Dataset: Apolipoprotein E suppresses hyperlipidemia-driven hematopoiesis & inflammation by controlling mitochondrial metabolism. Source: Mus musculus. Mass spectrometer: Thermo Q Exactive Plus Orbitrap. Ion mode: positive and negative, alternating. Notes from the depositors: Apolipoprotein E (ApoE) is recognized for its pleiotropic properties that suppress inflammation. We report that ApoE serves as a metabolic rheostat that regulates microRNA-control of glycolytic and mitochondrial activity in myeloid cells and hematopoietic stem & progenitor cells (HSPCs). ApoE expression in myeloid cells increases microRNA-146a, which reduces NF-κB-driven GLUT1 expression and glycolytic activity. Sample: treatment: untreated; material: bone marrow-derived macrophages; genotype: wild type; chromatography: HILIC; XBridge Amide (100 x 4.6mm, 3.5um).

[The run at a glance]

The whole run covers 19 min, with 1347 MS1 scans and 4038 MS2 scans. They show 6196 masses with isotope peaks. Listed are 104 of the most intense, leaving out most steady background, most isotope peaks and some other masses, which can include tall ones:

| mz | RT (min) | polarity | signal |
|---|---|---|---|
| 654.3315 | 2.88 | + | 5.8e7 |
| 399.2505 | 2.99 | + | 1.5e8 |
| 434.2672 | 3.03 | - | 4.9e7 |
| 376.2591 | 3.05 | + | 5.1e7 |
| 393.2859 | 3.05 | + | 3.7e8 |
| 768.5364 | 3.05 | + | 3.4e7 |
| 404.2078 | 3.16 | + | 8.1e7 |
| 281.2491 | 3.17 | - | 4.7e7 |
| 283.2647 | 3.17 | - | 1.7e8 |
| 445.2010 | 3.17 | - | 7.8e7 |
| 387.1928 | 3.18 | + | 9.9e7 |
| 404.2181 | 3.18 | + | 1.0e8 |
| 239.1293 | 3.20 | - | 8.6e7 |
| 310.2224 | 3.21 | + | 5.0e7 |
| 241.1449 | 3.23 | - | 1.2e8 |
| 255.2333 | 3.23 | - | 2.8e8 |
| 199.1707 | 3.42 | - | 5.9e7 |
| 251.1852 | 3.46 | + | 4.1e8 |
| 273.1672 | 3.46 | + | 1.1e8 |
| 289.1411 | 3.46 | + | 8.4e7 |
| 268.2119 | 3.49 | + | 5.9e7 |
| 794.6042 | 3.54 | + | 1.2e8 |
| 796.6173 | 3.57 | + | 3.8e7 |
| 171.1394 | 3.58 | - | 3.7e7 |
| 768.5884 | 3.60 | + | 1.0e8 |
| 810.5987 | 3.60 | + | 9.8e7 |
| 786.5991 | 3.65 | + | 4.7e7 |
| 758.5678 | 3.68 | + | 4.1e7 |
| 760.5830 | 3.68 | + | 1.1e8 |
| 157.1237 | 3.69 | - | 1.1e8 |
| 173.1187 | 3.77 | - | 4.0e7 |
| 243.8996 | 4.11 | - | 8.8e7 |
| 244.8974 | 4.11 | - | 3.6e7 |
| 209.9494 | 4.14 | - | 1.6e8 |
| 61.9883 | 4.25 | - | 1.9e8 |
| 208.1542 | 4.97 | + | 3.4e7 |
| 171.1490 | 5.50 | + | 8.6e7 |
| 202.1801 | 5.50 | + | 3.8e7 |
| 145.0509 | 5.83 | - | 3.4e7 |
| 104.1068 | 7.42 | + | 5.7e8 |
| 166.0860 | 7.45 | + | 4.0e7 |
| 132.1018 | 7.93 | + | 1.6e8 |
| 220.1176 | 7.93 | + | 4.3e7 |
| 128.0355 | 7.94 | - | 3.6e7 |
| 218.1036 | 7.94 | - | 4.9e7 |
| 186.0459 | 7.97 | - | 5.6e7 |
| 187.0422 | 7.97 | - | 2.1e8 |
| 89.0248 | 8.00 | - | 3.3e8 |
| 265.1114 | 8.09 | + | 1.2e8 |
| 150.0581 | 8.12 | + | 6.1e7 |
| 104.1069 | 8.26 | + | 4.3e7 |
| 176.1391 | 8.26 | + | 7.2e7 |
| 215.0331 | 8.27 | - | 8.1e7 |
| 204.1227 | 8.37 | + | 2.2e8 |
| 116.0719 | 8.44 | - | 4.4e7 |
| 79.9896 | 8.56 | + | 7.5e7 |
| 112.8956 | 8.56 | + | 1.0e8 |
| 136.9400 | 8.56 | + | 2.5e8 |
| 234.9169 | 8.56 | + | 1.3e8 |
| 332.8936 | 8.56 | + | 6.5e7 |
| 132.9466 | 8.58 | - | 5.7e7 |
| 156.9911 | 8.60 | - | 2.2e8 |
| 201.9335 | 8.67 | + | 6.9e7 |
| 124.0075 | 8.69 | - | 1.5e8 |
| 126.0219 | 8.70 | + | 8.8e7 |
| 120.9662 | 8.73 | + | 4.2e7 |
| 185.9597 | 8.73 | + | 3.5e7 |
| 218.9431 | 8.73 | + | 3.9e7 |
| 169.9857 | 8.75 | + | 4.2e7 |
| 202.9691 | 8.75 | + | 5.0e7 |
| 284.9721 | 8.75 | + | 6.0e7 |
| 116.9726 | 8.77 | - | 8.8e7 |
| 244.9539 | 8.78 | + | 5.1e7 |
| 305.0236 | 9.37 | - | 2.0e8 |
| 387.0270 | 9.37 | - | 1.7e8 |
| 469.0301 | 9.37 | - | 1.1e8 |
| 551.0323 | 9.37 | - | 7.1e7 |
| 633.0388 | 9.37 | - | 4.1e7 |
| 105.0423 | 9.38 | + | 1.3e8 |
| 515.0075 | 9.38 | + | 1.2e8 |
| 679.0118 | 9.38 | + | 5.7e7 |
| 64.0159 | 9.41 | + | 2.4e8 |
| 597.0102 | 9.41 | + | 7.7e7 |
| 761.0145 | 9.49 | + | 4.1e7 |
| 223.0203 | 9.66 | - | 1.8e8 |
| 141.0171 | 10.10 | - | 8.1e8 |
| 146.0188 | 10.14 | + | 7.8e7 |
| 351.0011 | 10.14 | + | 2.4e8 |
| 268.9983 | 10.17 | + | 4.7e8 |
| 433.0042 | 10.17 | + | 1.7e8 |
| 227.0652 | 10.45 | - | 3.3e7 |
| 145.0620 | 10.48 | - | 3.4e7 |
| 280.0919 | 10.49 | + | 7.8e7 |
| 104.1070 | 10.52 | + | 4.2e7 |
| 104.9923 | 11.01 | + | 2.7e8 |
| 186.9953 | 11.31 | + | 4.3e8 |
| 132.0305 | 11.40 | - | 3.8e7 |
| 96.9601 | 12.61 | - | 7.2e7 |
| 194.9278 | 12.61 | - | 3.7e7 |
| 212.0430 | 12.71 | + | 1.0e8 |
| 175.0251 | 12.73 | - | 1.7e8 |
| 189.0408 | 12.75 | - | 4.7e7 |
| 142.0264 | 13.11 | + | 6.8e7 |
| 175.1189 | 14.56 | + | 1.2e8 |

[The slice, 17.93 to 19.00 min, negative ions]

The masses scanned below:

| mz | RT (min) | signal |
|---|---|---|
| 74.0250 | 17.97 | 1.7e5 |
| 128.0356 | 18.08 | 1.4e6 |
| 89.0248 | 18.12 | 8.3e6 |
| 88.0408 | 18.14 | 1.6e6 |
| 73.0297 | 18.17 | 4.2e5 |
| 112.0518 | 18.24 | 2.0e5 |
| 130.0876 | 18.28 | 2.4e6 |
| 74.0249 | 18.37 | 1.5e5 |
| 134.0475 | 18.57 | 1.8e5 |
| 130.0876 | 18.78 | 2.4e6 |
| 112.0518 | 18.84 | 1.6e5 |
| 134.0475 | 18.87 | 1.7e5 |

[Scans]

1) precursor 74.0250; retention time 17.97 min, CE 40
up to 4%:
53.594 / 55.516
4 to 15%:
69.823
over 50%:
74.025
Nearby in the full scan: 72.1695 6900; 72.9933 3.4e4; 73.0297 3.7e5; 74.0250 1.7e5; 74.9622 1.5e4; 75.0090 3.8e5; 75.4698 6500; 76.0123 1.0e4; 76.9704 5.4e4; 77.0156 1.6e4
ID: Composition C2H4NO2-; not identified further. Possibly formed in the source.

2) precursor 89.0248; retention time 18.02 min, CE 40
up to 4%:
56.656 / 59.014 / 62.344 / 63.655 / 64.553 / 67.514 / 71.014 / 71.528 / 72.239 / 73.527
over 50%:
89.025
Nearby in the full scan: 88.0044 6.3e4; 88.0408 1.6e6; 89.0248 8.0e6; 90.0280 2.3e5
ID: [M-H]- of C3H6O3; a weak lead is Glyceraldehyde, O=CC(O)CO or something close to it.

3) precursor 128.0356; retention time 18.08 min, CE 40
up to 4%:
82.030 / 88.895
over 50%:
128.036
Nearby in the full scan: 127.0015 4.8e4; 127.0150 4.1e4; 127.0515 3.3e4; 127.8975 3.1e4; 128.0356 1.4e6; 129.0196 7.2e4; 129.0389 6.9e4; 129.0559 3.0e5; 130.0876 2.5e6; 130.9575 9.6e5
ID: Composition C5H6NO3-; not identified further. A better scan would help confirm this.
Fragment ions: 128.036: C5H6NO3- (precursor) | 82.030: C4H4NO- (CH2O2 lost)

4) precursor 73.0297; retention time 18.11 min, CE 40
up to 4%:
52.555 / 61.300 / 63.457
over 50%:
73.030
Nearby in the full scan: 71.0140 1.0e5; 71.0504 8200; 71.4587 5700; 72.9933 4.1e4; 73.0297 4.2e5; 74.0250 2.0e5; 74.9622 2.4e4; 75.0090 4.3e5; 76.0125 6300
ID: Best ion formula, uncertain: C3H5O2-. A better scan would help confirm this.

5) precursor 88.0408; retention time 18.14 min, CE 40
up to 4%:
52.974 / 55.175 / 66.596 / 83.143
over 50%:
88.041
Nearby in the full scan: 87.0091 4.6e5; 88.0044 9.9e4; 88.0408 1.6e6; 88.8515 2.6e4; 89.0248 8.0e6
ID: Best ion formula, uncertain: C3H6NO2-. A better scan would help confirm this.

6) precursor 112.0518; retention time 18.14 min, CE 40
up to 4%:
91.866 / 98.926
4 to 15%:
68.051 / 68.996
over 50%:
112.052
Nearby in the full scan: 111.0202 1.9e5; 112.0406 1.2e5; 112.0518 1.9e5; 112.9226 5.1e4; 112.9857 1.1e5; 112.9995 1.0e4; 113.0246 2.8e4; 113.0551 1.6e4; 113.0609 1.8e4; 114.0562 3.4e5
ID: Likely formula C4H7N3O ([M-H]-, ion C4H6N3O-).

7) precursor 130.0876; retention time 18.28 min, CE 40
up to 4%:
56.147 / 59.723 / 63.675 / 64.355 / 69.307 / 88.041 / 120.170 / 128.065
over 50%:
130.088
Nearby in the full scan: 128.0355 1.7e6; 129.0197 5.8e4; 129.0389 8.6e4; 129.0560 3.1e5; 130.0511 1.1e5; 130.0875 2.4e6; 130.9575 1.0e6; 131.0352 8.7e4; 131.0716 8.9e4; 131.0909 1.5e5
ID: Composition C6H12NO2-; not identified further. A better scan would help confirm this.

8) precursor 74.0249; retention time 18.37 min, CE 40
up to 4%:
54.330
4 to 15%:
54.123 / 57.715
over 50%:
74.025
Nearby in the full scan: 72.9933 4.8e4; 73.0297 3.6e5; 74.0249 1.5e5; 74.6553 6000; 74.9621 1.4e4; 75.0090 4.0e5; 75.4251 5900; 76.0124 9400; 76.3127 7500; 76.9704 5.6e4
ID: Best ion formula, uncertain: C2H4NO2-. A better scan would help confirm this.

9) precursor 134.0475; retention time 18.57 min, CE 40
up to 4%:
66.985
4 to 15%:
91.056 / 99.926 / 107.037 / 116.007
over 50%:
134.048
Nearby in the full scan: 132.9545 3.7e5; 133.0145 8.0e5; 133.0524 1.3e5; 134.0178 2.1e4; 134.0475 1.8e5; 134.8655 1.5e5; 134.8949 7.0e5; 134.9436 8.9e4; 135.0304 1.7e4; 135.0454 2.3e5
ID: Composition C5H4N5-; not identified further.

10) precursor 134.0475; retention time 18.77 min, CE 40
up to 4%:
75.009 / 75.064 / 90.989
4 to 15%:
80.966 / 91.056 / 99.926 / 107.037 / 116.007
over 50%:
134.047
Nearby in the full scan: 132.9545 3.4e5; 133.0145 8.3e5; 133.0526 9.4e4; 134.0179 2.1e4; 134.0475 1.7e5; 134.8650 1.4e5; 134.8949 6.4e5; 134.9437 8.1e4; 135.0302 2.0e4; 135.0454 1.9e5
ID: Composition C5H4N5-; not identified further.

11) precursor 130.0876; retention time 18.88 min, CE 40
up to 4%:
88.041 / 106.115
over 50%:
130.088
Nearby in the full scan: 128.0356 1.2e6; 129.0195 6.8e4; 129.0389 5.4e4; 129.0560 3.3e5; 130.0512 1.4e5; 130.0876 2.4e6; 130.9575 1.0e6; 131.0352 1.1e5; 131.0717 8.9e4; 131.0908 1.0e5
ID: Likely formula C6H13NO2 ([M-H]-, ion C6H12NO2-). A better scan would help confirm this.
Fragment ions: 130.088: C6H12NO2- (precursor) | 88.041: C3H6NO2- (C3H6 lost)
Chance of each structure for C6H13NO2 [M-H]-: 10% 2-[methyl(propan-2-yl)amino]acetic acid, CC(C)N(C)CC(=O)O | 90% other

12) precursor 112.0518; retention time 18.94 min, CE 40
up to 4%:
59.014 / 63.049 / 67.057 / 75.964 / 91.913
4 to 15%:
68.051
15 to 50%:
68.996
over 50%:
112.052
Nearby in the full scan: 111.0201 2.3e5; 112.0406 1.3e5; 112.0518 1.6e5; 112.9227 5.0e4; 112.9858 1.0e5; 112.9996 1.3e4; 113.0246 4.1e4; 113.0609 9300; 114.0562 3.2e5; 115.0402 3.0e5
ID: Likely formula C4H7N3O ([M-H]-, ion C4H6N3O-).

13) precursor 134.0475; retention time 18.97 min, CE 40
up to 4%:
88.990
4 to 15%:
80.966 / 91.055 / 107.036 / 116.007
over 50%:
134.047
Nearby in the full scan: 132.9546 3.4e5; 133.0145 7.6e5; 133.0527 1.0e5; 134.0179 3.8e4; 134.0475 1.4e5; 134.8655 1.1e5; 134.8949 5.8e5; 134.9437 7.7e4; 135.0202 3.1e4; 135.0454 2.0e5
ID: Composition C5H4N5-; not identified further.

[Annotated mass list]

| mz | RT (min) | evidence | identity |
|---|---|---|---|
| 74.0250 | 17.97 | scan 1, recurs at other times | probably C2H4NO2- (perhaps background, or a peak's tail) |
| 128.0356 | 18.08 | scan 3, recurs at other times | probably C5H6NO3- (perhaps background, or a peak's tail) |
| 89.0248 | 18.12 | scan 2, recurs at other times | tentatively Glyceraldehyde or an isomer, C3H6O3 [M-H]- (perhaps background, or a peak's tail) |
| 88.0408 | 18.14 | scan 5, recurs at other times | tentatively C3H6NO2- (perhaps background, or a peak's tail) |
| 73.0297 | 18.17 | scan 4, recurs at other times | tentatively C3H5O2- (perhaps background, or a peak's tail) |
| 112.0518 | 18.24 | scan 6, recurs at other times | probably C4H7N3O [M-H]- (perhaps background, or a peak's tail) |
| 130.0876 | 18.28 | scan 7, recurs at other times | probably C6H12NO2- (perhaps background, or a peak's tail) |
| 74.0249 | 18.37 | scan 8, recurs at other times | tentatively C2H4NO2- (perhaps background, or a peak's tail) |
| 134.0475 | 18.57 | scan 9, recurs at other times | probably C5H4N5- (perhaps background, or a peak's tail) |
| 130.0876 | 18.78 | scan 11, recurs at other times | probably C6H13NO2 [M-H]- (perhaps background, or a peak's tail) |
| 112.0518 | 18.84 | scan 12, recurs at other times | probably C4H7N3O [M-H]- (perhaps background, or a peak's tail) |
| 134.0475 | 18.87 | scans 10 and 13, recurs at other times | probably C5H4N5- (perhaps background, or a peak's tail) |